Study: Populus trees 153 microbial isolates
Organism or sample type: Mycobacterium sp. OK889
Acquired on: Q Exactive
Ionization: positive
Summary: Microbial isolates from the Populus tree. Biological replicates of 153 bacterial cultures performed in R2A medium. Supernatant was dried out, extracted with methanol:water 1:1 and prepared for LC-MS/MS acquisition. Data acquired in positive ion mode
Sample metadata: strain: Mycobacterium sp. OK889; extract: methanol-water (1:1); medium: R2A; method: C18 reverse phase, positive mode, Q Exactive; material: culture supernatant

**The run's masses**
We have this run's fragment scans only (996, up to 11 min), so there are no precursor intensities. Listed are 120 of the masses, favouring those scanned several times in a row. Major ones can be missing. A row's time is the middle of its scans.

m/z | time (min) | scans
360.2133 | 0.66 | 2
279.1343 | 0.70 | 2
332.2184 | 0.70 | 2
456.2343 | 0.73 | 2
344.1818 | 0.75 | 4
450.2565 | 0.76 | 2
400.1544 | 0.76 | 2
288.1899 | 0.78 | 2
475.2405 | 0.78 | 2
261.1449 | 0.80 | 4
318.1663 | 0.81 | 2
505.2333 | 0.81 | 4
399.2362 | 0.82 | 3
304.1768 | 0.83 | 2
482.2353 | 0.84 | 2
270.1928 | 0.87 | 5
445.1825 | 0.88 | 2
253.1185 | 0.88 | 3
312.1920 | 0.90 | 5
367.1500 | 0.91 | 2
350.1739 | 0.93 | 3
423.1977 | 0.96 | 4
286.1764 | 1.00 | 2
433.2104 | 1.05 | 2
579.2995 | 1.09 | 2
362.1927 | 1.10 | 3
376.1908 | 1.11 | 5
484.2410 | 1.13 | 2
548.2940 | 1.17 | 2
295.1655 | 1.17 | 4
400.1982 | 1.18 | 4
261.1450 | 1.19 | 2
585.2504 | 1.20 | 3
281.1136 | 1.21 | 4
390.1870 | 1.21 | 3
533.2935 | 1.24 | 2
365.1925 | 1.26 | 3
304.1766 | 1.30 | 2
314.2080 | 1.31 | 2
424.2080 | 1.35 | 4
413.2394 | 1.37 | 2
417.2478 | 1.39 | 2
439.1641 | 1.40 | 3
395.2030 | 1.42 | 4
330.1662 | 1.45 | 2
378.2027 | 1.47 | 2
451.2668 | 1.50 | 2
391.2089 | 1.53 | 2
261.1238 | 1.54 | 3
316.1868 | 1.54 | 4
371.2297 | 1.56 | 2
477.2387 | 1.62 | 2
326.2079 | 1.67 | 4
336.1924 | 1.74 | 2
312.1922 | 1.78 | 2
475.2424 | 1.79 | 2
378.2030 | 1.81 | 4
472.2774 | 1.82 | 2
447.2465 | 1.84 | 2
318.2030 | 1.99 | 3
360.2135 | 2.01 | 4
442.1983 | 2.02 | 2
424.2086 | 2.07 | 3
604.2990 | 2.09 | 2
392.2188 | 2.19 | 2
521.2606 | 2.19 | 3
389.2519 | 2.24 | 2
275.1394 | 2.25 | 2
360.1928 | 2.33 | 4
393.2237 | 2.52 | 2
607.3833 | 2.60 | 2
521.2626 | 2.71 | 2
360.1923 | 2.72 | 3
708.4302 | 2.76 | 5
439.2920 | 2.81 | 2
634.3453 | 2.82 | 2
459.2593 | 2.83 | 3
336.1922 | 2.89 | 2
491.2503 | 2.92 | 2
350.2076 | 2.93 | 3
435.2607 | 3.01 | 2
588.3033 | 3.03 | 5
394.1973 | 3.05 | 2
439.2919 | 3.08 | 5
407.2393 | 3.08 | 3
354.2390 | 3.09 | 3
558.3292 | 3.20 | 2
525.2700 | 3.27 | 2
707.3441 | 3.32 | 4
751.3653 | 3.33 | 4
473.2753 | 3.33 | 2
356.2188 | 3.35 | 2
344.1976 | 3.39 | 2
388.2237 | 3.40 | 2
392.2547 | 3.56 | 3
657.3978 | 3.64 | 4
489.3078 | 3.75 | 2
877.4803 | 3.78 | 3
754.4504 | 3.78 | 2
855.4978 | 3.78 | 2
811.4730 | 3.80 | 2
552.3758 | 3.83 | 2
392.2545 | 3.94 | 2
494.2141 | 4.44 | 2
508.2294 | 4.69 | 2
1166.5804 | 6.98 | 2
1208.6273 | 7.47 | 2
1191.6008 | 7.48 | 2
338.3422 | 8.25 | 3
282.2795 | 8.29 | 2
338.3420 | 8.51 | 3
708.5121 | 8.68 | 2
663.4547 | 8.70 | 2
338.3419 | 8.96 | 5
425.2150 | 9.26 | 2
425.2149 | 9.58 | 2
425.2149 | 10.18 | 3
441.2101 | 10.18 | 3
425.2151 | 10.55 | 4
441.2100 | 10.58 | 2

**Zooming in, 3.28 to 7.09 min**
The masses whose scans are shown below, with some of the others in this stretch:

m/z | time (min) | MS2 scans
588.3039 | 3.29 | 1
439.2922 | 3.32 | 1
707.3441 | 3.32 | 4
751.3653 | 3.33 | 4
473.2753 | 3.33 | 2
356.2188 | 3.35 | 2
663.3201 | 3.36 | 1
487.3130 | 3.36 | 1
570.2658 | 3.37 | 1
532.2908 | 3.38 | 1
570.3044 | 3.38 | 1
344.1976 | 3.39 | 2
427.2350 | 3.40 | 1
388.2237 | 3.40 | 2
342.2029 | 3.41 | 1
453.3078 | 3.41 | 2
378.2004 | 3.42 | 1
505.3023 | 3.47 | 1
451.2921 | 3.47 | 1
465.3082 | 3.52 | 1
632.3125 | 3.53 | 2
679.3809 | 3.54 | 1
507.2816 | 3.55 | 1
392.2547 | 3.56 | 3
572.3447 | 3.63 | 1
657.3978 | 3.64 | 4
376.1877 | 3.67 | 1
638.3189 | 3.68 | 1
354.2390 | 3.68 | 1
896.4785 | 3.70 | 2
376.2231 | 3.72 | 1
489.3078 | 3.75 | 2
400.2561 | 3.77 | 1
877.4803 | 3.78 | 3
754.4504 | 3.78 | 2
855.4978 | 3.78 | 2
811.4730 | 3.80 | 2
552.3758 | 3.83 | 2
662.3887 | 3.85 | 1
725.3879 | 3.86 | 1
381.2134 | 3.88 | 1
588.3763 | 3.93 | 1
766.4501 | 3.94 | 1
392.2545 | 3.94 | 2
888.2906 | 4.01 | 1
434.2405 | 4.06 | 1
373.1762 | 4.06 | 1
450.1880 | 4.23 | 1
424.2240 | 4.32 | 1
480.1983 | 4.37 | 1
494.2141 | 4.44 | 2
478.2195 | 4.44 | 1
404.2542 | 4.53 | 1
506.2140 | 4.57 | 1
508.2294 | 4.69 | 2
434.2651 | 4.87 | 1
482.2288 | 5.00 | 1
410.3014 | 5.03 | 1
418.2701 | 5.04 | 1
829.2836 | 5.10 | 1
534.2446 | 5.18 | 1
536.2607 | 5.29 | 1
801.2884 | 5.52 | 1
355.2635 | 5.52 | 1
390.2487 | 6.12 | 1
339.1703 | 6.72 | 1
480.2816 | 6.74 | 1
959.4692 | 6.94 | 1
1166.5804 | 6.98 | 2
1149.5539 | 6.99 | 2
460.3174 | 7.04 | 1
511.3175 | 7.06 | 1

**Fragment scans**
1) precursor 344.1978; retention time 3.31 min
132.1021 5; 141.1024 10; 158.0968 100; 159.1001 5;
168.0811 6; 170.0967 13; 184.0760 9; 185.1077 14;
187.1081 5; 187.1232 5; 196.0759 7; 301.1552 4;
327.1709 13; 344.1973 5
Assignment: Ion C19H26N3O3+, likely [M+H]+ of C19H25N3O3; structure open. Likely class: Carboxylic acids and derivatives.
Chance of each structure for C19H25N3O3 [M+H]+: CCC(C)C(NC(=O)C1Cc2c([nH]c3ccccc23)C(C)N1)C(=O)O (in silico) (11%); CC(C)CC(NC(=O)C1Cc2c([nH]c3ccccc23)C(C)N1)C(=O)O (in silico) (3%); not listed (86%)
Peak assignments: 132.1021 C6H14NO2+; 141.1024 C7H13N2O+; 158.0968 C11H12N+ loss of C8H14N2O3; 168.0811 C12H10N+ loss of C7H16N2O3; 170.0967 C12H12N+ loss of C7H14N2O3; 184.0760 C12H10NO+ loss of C7H16N2O2; 185.1077 C12H13N2+ loss of C7H13NO3; 187.1081 C8H15N2O3+ loss of C11H11N; 187.1232 C12H15N2+ loss of C7H11NO3; 196.0759 C13H10NO+ loss of C6H16N2O2; 301.1552 C17H21N2O3+ loss of C2H5N; 327.1709 C19H23N2O3+ loss of NH3; 344.1973 C19H26N3O3+ precursor

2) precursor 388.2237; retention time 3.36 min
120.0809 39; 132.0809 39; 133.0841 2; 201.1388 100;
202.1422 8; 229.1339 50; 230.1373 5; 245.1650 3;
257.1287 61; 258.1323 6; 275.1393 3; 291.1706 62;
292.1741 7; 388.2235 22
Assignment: Ion C21H30N3O4+, likely [M+H]+ of C21H29N3O4; structure open. Likely class: Carboxylic acids and derivatives.
Peak assignments: 132.0809 C9H10N+; 201.1388 C13H17N2+ loss of C8H13NO4; 229.1339 C14H17N2O+ loss of C7H13NO3; 257.1287 C15H17N2O2+ loss of C6H13NO2; 291.1706 C16H23N2O3+ loss of C5H7NO; 388.2235 C21H30N3O4+ precursor

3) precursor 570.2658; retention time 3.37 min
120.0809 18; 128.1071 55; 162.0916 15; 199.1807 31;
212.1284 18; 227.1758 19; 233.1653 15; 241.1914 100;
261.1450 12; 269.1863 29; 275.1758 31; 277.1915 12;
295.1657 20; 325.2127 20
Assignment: Ion formula probably C26H40N3O11+.
Peak assignments: 128.1071 C7H14NO+; 162.0916 C10H12NO+; 199.1807 C11H23N2O+; 212.1284 C11H18NO3+; 227.1758 C12H23N2O2+; 233.1653 C14H21N2O+; 241.1914 C13H25N2O2+; 261.1450 C11H21N2O5+; 269.1863 C14H25N2O3+; 275.1758 C16H23N2O2+; 277.1915 C16H25N2O2+; 295.1657 C15H23N2O4+; 325.2127 C17H29N2O4+

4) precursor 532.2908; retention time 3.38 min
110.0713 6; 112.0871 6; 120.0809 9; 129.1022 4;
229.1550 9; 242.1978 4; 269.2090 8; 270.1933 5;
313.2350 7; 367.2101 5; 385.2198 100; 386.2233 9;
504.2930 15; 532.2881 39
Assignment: Formula candidates: C22H39FN7O7+, score 0.54. The first would be C22H38FN7O7 as [M+H]+. Assuming C22H39FN7O7+: fragments: 504.2930 C21H39FN7O6+, 242.1978 C11H24N5O+, 229.1550 C11H21N2O3+, 112.0871 C5H10N3+, 110.0713 C5H8N3+. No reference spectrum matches.

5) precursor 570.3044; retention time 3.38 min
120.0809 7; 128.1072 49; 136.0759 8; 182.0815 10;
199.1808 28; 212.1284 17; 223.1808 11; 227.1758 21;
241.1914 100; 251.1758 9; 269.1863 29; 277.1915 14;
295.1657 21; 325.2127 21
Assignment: Low-mass fragments fit 128.1072 C7H14NO+. No formula scored well. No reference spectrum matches.

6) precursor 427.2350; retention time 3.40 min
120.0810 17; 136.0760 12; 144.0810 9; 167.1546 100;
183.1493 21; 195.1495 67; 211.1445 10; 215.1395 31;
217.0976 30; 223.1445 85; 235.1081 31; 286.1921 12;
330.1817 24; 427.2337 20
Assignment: Ion formula probably C23H31N4O4+.
Peak assignments: 144.0810 C10H10N+; 167.1546 C10H19N2+; 183.1493 C10H19N2O+; 195.1495 C11H19N2O+; 211.1445 C11H19N2O2+; 215.1395 C10H19N2O3+; 217.0976 C12H13N2O2+; 223.1445 C12H19N2O2+; 235.1081 C12H15N2O3+ loss of C11H16N2O; 286.1921 C17H24N3O+ loss of C6H7NO3; 330.1817 C18H24N3O3+ loss of C5H7NO; 427.2337 C23H31N4O4+ precursor

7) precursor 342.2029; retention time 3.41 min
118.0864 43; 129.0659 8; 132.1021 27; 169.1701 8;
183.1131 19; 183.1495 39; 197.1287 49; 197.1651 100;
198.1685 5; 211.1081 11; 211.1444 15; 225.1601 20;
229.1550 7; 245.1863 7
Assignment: Ion C16H28N3O5+, likely [M+H]+ of C16H27N3O5; structure open.
Peak assignments: 118.0864 C5H12NO2+; 129.0659 C5H9N2O2+; 132.1021 C6H14NO2+; 169.1701 C10H21N2+ loss of C6H7NO5; 183.1131 C9H15N2O2+ loss of C7H13NO3; 183.1495 C10H19N2O+ loss of C6H9NO4; 197.1287 C10H17N2O2+ loss of C6H11NO3; 197.1651 C11H21N2O+ loss of C5H7NO4; 211.1081 C10H15N2O3+ loss of C6H13NO2; 211.1444 C11H19N2O2+ loss of C5H9NO3; 225.1601 C12H21N2O2+ loss of C4H7NO3; 229.1550 C11H21N2O3+ loss of C5H7NO2; 245.1863 C12H25N2O3+ loss of C4H3NO2

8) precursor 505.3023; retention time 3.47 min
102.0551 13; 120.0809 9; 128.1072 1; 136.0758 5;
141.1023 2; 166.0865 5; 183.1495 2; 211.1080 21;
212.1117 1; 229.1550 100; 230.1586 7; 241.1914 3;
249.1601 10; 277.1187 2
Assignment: [M+H]+ of C26H40N4O6; a weak lead is CCC(C)C(NC(=O)C1CCCN1C(=O)C(NC(=O)C(N)Cc1ccc(O)cc1)C(C)CC)C(=O)O or something close to it.
Peak assignments: 102.0551 C4H8NO2+; 166.0865 C9H12NO2+; 211.1080 C10H15N2O3+; 229.1550 C11H21N2O3+; 249.1601 C14H21N2O2+

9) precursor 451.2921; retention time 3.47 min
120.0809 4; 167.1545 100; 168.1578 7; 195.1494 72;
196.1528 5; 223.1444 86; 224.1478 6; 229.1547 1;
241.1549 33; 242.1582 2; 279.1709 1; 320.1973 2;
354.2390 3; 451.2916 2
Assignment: Ion formula probably C23H39N4O5+.
Peak assignments: 167.1545 C10H19N2+; 195.1494 C11H19N2O+; 223.1444 C12H19N2O2+; 241.1549 C12H21N2O3+; 451.2916 C23H39N4O5+ precursor

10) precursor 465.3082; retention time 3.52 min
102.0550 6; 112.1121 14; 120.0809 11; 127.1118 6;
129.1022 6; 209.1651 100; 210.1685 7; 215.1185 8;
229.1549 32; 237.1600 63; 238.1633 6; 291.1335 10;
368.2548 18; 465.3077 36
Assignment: Low-mass fragments fit 127.1118 C8H15O+, 112.1121 C7H14N+, 102.0550 C4H8NO2+. Formula candidates: C24H41N4O5+, score 0.14. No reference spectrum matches.

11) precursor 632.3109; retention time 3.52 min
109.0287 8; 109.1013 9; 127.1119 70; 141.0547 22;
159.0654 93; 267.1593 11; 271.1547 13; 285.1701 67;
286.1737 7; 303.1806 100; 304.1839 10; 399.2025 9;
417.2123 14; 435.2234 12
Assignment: Low-mass fragments fit 159.0654 C7H11O4+, 141.0547 C7H9O3+, 127.1119 C8H15O+, 109.1013 C8H13+, 109.0287 C6H5O2+. No formula scored well. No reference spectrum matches.

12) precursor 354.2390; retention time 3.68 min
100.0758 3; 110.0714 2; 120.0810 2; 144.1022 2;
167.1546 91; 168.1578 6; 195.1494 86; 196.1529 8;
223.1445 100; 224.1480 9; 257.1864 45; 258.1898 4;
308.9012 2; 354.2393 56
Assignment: Ion C18H32N3O4+, likely [M+H]+ of C18H31N3O4; structure open. Likely class: Carboxylic acids and derivatives.
Peak assignments: 167.1546 C10H19N2+ loss of C8H13NO4; 195.1494 C11H19N2O+ loss of C7H13NO3; 223.1445 C12H19N2O2+ loss of C6H13NO2; 257.1864 C13H25N2O3+ loss of C5H7NO; 354.2393 C18H32N3O4+ precursor

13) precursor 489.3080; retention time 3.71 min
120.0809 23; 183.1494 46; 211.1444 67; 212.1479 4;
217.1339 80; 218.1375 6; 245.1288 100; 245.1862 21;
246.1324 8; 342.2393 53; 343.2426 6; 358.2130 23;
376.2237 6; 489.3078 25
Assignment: Ion C26H41N4O5+, likely [M+H]+ of C26H40N4O5; structure open. Likely class: Polypeptides.
Peak assignments: 183.1494 C10H19N2O+; 211.1444 C11H19N2O2+; 217.1339 C13H17N2O+; 245.1288 C14H17N2O2+; 245.1862 C12H25N2O3+; 342.2393 C17H32N3O4+ loss of C9H9NO; 358.2130 C20H28N3O3+ loss of C6H13NO2; 376.2237 C20H30N3O4+ loss of C6H11NO; 489.3078 C26H41N4O5+ precursor

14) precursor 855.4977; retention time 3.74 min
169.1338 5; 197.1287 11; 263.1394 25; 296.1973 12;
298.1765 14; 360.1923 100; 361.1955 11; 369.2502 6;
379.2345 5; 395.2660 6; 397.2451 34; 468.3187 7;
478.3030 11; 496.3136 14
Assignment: [M+H]+ of C43H66N8O10; a weak lead is CC(C)C(NC(=O)C(NC(=O)C1CCCN1C(=O)C(N)C(C)O)C(C)C)C(=O)NC(C(=O)N1CCCC1C(=O)N1CCCC1C(=O)NC(Cc1ccccc1)C(=O)O)C(C)C or something close to it. Likely class: Polypeptides.
Peak assignments: 169.1338 C9H17N2O+; 197.1287 C10H17N2O2+; 263.1394 C14H19N2O3+; 296.1973 C15H26N3O3+; 298.1765 C14H24N3O4+

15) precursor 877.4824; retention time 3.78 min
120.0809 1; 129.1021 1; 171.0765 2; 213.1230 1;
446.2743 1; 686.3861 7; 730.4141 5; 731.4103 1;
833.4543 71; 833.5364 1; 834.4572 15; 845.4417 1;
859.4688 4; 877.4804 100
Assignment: Appears at about the same time as scan 14, and together they fit one molecule, C43H66N8O10, as [M+H]+ there and [M+Na]+ here. So this ion is probably C43H66N8NaO10+.
Peak assignments: 859.4688 C43H64N8NaO9+ loss of H2O; 877.4804 C43H66N8NaO10+ precursor

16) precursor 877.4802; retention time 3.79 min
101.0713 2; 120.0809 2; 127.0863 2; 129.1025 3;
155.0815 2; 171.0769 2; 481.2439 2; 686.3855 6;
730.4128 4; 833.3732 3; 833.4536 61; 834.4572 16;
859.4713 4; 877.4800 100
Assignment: Elutes with scan 14, and together they fit one molecule, C43H66N8O10, as [M+H]+ there and [M+Na]+ here. That would make the ion C43H66N8NaO10+.
Peak assignments: 859.4713 C43H64N8NaO9+ loss of H2O; 877.4800 C43H66N8NaO10+ precursor

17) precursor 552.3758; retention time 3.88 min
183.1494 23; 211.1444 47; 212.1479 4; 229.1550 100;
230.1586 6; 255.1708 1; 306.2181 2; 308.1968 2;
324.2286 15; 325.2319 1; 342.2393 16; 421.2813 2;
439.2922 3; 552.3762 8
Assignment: Ion C28H50N5O6+, likely [M+H]+ of C28H49N5O6; structure open. Likely class: Carboxylic acids and derivatives.
Chance of each structure for C28H49N5O6 [M+H]+: CC(C)CC(N)C(=O)N1CCCC1C(=O)NC(CC(C)C)C(=O)N1CCCC1C(=O)NC(CC(C)C)C(=O)O (33%); CCC(C)C(N)C(=O)N1CCCC1C(=O)NC(C(=O)N1CCCC1C(=O)NC(C(=O)O)C(C)CC)C(C)CC (in silico) (10%); not listed (57%)
Peak assignments: 183.1494 C10H19N2O+; 211.1444 C11H19N2O2+; 229.1550 C11H21N2O3+; 324.2286 C17H30N3O3+; 342.2393 C17H32N3O4+; 552.3762 C28H50N5O6+ precursor

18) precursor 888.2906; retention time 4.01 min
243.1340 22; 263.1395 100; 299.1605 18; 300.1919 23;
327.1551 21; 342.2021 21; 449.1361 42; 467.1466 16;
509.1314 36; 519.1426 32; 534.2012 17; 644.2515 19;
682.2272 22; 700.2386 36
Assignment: No formula scored well. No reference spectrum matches.

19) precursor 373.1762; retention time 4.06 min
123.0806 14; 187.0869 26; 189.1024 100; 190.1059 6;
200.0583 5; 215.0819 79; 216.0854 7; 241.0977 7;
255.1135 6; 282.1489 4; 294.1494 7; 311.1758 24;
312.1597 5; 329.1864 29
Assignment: Ion C20H25N2O5+, likely [M+H]+ of C20H24N2O5; structure open.
Peak assignments: 123.0806 C8H11O+; 187.0869 C11H11N2O+ loss of C9H14O4; 189.1024 C11H13N2O+ loss of C9H12O4; 215.0819 C12H11N2O2+ loss of C8H14O3; 241.0977 C14H13N2O2+ loss of C6H12O3; 255.1135 C15H15N2O2+ loss of C5H10O3; 294.1494 C19H20NO2+ loss of CH5NO3; 311.1758 C19H23N2O2+ loss of CH2O3; 312.1597 C19H22NO3+ loss of CH3NO2; 329.1864 C19H25N2O3+ loss of CO2

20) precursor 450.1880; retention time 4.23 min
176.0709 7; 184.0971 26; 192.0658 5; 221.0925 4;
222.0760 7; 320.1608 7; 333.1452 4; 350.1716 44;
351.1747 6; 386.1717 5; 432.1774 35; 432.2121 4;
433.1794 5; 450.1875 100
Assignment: Precursor loses H2O to 432.1774, CH2O2 + H2O to 386.1717. Formula candidates: C21H28N3O8+, score 0.72. The first would be C21H27N3O8 as [M+H]+. Assuming C21H28N3O8+: peaks explained: 432.1774 C21H26N3O7+, 386.1717 C20H24N3O5+, 350.1716 C17H24N3O5+, 333.1452 C17H21N2O5+, 320.1608 C16H22N3O4+, 222.0760 C11H12NO4+, 221.0925 C11H13N2O3+, 192.0658 C10H10NO3+, 184.0971 C9H14NO3+, 176.0709 C10H10NO2+. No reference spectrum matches.

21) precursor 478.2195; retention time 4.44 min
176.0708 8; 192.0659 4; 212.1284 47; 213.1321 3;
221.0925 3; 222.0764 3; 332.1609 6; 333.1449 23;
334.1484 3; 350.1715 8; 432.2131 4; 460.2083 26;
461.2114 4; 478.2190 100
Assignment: Precursor loses H2O to 460.2083, C6H10O4 to 332.1609. Formula candidates: C23H32N3O8+, score 0.55. The first would be C23H31N3O8 as [M+H]+. Assuming C23H32N3O8+: assigned ions: 460.2083 C23H30N3O7+, 432.2131 C22H30N3O6+, 350.1715 C17H24N3O5+, 333.1449 C17H21N2O5+, 332.1609 C17H22N3O4+, 222.0764 C11H12NO4+, 221.0925 C11H13N2O3+, 212.1284 C11H18NO3+, 192.0659 C10H10NO3+, 176.0708 C10H10NO2+. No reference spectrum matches.

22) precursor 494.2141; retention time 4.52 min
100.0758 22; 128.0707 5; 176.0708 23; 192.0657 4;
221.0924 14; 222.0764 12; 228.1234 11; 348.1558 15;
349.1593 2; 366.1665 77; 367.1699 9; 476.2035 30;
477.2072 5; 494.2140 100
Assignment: Ion C23H32N3O9+, likely [M+H]+ of C23H31N3O9; structure open. A better scan would help confirm this.
Peak assignments: 100.0758 C5H10NO+; 128.0707 C6H10NO2+; 176.0708 C10H10NO2+; 192.0657 C10H10NO3+; 221.0924 C11H13N2O3+; 222.0764 C11H12NO4+; 228.1234 C11H18NO4+; 348.1558 C17H22N3O5+ loss of C6H10O4; 366.1665 C17H24N3O6+ loss of C6H8O3; 476.2035 C23H30N3O8+ loss of H2O; 494.2140 C23H32N3O9+ precursor

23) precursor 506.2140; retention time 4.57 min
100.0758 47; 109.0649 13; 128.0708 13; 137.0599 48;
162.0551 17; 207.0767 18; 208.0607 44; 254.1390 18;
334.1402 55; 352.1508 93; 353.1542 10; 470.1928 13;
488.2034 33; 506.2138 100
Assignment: Ion C24H32N3O9+, likely [M+H]+ of C24H31N3O9; structure open.
Chance of each structure for C24H31N3O9 [M+H]+: O=C(O)CCCCC=CC(=O)N(O)CCCCC(NC(=O)C1COC(c2ccccc2O)=N1)C(=O)O (in silico) (10%); not listed (90%)
Peak assignments: 100.0758 C5H10NO+; 109.0649 C7H9O+; 128.0708 C6H10NO2+; 137.0599 C8H9O2+; 162.0551 C9H8NO2+; 207.0767 C10H11N2O3+; 208.0607 C10H10NO4+; 254.1390 C13H20NO4+; 334.1402 C16H20N3O5+ loss of C8H12O4; 352.1508 C16H22N3O6+ loss of C8H10O3; 470.1928 C24H28N3O7+ loss of 2 H2O; 488.2034 C24H30N3O8+ loss of H2O; 506.2138 C24H32N3O9+ precursor

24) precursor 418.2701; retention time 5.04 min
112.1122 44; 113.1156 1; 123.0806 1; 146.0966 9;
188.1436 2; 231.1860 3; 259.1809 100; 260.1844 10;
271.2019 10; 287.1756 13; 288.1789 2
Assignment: Ion formula probably C23H36N3O4+.
Peak assignments: 112.1122 C7H14N+; 146.0966 C10H12N+; 259.1809 C16H23N2O+ loss of C7H13NO3; 271.2019 C14H27N2O3+ loss of C9H9NO; 287.1756 C17H23N2O2+ loss of C6H13NO2

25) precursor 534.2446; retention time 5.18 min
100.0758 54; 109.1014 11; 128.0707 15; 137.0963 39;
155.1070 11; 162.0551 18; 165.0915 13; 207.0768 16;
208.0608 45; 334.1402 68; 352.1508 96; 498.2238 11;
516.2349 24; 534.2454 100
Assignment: Ion C26H36N3O9+, likely [M+H]+ of C26H35N3O9; structure open.
Peak assignments: 100.0758 C5H10NO+; 109.1014 C8H13+; 128.0707 C6H10NO2+; 137.0963 C9H13O+; 155.1070 C9H15O2+; 162.0551 C9H8NO2+; 165.0915 C10H13O2+; 207.0768 C10H11N2O3+; 208.0608 C10H10NO4+; 334.1402 C16H20N3O5+; 352.1508 C16H22N3O6+ loss of C10H14O3; 498.2238 C26H32N3O7+ loss of 2 H2O; 516.2349 C26H34N3O8+ loss of H2O; 534.2454 C26H36N3O9+ precursor

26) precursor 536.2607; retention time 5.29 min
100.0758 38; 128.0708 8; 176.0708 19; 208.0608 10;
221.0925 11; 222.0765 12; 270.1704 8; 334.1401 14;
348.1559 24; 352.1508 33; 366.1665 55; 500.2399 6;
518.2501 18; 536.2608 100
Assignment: Ion formula probably C26H38N3O9+.
Peak assignments: 100.0758 C5H10NO+; 128.0708 C6H10NO2+; 176.0708 C10H10NO2+; 208.0608 C10H10NO4+; 221.0925 C11H13N2O3+; 222.0765 C11H12NO4+; 270.1704 C14H24NO4+; 334.1401 C16H20N3O5+; 348.1559 C17H22N3O5+ loss of C9H16O4; 352.1508 C16H22N3O6+ loss of C10H16O3; 366.1665 C17H24N3O6+ loss of C9H14O3; 500.2399 C26H34N3O7+ loss of 2 H2O; 518.2501 C26H36N3O8+ loss of H2O; 536.2608 C26H38N3O9+ precursor

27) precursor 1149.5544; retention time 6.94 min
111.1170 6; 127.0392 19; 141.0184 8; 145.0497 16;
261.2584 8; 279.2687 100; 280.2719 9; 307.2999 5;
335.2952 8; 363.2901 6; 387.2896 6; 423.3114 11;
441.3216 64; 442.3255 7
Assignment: Low-mass fragments fit 145.0497 C6H9O4+, 141.0184 C6H5O4+, 127.0392 C6H7O3+, 111.1170 C8H15+. No formula scored well. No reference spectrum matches.

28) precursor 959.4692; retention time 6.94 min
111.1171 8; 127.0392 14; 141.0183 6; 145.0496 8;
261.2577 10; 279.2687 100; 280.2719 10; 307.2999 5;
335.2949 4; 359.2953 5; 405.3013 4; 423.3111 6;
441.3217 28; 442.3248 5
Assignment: Low-mass fragments fit 127.0392 C6H7O3+, 111.1171 C8H15+. No formula scored well. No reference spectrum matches.

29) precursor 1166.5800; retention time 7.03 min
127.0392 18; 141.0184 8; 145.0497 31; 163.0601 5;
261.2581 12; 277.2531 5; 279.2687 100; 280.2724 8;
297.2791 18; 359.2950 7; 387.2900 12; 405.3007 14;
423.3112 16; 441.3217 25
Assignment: Low-mass fragments fit 145.0497 C6H9O4+, 141.0184 C6H5O4+, 127.0392 C6H7O3+. No formula scored well. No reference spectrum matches.

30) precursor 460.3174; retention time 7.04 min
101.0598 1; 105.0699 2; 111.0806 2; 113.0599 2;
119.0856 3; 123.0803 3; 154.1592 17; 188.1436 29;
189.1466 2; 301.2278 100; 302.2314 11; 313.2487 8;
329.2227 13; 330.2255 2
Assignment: Composition C26H42N3O4+; not identified further. Likely class: Carboxylic acids and derivatives.
Peak assignments: 154.1592 C10H20N+; 188.1436 C13H18N+; 301.2278 C19H29N2O+ loss of C7H13NO3; 313.2487 C17H33N2O3+ loss of C9H9NO; 329.2227 C20H29N2O2+ loss of C6H13NO2

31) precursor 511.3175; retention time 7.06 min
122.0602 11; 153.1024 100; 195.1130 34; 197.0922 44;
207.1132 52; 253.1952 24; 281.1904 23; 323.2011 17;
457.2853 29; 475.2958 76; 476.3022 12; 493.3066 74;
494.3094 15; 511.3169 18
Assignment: Ion C30H43N2O5+, likely [M+H]+ of C30H42N2O5; structure open.
Peak assignments: 122.0602 C7H8NO+; 153.1024 C8H13N2O+; 195.1130 C10H15N2O2+; 197.0922 C9H13N2O3+; 207.1132 C11H15N2O2+; 253.1952 C19H25+; 281.1904 C20H25O+; 323.2011 C22H27O2+ loss of C8H16N2O3; 457.2853 C30H37N2O2+ loss of 3 H2O; 475.2958 C30H39N2O3+ loss of 2 H2O; 493.3066 C30H41N2O4+ loss of H2O; 511.3169 C30H43N2O5+ precursor

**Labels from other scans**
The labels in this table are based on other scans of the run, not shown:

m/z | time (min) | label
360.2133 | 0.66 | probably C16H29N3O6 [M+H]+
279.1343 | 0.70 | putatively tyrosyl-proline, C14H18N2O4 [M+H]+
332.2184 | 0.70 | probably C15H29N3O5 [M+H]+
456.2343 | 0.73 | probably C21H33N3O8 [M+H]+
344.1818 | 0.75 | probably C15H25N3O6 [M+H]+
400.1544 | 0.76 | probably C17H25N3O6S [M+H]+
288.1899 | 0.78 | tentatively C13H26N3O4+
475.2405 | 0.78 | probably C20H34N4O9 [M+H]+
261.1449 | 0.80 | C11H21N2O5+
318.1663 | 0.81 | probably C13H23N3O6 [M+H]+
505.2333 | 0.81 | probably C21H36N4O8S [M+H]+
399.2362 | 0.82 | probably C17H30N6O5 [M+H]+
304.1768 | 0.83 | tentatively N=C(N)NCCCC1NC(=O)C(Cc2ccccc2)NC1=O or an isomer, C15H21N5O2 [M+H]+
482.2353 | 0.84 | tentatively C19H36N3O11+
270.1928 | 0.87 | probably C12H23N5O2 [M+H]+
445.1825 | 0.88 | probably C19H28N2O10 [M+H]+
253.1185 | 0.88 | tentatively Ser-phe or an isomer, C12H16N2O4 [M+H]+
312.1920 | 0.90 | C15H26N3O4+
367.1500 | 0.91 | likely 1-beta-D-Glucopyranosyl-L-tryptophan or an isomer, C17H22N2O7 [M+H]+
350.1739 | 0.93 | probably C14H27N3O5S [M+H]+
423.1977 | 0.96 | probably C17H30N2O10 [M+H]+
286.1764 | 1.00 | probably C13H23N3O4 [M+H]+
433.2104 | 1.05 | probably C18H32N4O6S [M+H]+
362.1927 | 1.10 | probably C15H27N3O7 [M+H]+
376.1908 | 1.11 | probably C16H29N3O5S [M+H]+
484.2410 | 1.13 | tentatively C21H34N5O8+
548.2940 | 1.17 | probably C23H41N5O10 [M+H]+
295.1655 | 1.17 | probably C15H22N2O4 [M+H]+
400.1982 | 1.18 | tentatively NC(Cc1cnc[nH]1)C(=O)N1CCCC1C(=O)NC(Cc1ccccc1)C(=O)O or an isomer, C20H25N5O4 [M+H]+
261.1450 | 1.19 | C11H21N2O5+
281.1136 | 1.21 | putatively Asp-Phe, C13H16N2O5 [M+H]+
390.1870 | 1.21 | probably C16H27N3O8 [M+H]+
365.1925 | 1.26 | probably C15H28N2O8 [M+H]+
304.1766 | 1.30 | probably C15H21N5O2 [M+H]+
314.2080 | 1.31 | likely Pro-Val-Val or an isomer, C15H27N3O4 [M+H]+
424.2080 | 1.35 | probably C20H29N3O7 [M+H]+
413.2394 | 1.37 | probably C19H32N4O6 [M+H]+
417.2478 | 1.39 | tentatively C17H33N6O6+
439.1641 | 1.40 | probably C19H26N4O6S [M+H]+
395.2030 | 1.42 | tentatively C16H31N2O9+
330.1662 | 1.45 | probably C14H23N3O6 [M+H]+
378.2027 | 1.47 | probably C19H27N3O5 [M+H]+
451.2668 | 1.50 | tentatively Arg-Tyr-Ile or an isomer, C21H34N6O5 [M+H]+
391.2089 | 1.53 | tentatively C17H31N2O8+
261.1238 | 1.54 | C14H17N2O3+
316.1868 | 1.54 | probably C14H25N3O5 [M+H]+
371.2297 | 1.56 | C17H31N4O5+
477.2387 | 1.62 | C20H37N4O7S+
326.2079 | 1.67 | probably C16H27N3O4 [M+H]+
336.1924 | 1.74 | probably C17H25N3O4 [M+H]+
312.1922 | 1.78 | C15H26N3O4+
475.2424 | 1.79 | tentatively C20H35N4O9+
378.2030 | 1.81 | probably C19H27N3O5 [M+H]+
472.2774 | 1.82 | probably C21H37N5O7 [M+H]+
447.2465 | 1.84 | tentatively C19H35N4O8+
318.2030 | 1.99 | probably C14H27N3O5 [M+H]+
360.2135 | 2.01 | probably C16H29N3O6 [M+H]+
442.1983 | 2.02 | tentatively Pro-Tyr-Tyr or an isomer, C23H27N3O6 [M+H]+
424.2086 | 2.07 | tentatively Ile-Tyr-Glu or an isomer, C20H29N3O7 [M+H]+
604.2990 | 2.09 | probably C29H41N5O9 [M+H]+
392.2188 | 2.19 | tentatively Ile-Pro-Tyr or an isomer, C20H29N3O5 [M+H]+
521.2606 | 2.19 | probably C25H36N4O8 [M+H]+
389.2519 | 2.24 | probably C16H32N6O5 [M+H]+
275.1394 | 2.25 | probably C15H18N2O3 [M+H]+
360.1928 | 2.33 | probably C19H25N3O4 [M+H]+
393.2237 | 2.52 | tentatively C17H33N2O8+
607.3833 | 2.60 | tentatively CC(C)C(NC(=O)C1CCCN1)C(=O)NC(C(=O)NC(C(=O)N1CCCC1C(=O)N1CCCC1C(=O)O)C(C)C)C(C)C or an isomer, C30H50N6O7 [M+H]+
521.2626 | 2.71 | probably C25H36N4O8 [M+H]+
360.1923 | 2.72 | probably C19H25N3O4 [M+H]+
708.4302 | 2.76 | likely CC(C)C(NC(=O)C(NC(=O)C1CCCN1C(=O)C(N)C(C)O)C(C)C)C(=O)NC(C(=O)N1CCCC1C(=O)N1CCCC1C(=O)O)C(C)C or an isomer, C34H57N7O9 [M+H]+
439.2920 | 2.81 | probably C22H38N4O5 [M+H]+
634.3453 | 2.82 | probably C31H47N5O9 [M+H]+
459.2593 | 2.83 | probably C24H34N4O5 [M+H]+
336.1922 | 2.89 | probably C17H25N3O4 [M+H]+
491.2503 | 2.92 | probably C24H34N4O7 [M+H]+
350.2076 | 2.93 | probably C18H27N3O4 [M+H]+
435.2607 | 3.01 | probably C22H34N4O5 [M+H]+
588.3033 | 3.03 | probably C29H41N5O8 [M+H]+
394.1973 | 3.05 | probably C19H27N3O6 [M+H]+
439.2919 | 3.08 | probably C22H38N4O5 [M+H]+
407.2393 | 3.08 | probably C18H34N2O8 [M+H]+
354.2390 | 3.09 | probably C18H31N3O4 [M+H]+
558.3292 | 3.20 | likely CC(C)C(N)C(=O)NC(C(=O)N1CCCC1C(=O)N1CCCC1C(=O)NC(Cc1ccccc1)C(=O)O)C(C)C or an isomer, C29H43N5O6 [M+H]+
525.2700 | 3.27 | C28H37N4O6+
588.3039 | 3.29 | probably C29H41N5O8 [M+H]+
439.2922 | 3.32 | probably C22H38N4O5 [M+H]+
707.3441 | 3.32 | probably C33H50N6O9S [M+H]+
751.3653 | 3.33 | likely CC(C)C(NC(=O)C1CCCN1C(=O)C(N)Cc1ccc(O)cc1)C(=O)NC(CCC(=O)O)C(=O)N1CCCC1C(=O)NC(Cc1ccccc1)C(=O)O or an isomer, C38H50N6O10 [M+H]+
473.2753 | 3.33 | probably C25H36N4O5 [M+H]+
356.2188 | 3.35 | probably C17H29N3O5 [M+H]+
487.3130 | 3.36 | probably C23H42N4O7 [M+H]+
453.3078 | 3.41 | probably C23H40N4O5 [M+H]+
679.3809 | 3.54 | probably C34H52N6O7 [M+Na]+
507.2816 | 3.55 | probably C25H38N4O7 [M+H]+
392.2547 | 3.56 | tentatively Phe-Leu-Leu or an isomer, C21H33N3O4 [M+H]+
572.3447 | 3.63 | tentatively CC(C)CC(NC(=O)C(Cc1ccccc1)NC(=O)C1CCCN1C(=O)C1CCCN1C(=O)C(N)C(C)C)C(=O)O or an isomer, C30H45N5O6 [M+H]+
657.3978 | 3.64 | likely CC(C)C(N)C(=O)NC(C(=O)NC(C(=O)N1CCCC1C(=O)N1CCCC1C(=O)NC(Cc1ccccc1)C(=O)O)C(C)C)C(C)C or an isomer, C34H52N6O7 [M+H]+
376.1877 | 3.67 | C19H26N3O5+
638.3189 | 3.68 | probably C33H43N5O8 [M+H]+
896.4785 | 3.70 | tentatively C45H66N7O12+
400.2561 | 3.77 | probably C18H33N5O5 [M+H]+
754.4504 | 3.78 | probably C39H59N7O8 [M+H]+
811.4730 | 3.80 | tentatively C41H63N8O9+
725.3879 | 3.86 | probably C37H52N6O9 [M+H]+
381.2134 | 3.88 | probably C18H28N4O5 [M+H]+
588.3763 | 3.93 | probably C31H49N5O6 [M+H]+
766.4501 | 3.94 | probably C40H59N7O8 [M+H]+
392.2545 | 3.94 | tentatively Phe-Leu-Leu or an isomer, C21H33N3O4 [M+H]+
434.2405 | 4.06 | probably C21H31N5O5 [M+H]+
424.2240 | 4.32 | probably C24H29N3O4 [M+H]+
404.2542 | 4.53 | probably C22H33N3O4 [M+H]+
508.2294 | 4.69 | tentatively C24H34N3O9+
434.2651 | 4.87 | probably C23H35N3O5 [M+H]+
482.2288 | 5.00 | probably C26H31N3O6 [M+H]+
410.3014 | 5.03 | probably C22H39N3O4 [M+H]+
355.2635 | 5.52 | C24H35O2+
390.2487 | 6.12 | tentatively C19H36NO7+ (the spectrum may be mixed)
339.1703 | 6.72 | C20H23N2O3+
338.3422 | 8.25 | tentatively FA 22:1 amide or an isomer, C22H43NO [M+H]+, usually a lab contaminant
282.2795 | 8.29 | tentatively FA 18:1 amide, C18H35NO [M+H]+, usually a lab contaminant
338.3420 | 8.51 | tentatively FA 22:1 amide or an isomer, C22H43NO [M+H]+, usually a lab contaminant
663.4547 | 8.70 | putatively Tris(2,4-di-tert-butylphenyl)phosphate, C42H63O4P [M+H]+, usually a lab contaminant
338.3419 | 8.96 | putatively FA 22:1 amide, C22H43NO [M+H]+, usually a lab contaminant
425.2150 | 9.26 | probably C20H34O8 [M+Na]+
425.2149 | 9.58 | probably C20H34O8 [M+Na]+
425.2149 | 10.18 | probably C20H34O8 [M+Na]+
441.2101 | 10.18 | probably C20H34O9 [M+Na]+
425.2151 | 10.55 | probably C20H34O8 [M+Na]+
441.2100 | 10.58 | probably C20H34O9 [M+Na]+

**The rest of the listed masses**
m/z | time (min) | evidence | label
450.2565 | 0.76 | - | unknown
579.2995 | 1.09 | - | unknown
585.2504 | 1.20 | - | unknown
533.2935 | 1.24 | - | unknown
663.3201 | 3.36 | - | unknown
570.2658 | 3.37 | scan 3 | tentatively C26H40N3O11+
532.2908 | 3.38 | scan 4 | unknown
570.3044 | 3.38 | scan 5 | unknown
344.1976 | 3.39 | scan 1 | probably C19H25N3O3 [M+H]+
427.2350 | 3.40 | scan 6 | tentatively C23H31N4O4+
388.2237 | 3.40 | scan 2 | probably C21H29N3O4 [M+H]+
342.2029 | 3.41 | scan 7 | probably C16H27N3O5 [M+H]+
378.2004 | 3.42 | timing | probably [M+Na]+ of the molecule that gives 356.2188 (C17H29N3O5)
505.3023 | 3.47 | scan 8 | tentatively CCC(C)C(NC(=O)C1CCCN1C(=O)C(NC(=O)C(N)Cc1ccc(O)cc1)C(C)CC)C(=O)O or an isomer, C26H40N4O6 [M+H]+
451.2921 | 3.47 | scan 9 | tentatively C23H39N4O5+
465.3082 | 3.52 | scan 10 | unknown
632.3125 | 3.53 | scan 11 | unknown
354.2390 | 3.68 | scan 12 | probably C18H31N3O4 [M+H]+
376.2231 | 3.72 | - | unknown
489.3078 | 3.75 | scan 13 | probably C26H40N4O5 [M+H]+
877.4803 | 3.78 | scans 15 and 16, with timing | probably [M+Na]+ of the molecule that gives 855.4978 (C43H66N8O10)
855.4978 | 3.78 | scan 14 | tentatively CC(C)C(NC(=O)C(NC(=O)C1CCCN1C(=O)C(N)C(C)O)C(C)C)C(=O)NC(C(=O)N1CCCC1C(=O)N1CCCC1C(=O)NC(Cc1ccccc1)C(=O)O)C(C)C or an isomer, C43H66N8O10 [M+H]+
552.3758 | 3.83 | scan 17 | probably C28H49N5O6 [M+H]+
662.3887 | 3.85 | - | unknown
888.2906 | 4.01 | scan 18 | unknown
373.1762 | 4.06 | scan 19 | probably C20H24N2O5 [M+H]+
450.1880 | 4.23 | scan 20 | unknown
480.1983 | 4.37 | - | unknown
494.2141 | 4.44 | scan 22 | probably C23H31N3O9 [M+H]+
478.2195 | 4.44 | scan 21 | unknown
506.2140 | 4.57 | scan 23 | probably C24H31N3O9 [M+H]+
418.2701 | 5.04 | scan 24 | tentatively C23H36N3O4+
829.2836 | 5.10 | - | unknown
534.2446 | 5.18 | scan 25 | probably C26H35N3O9 [M+H]+
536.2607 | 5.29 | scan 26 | tentatively C26H38N3O9+
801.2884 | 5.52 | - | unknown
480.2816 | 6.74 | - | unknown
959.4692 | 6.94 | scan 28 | unknown
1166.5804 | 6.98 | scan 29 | unknown
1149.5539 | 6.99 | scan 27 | unknown
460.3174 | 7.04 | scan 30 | C26H42N3O4+
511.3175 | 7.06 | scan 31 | probably C30H42N2O5 [M+H]+
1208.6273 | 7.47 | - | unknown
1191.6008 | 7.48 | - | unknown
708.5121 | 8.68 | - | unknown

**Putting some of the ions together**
- At 3.35 min, 2 masses probably come from one molecule, C17H29N3O5: 356.2188 [M+H]+ and 378.2004 [M+Na]+.
- At 3.78 min, 2 masses probably come from one molecule, tentatively CC(C)C(NC(=O)C(NC(=O)C1CCCN1C(=O)C(N)C(C)O)C(C)C)C(=O)NC(C(=O)N1CCCC1C(=O)N1CCCC1C(=O)NC(Cc1ccccc1)C(=O)O)C(C)C or an isomer (C43H66N8O10): 855.4978 [M+H]+ and 877.4803 [M+Na]+.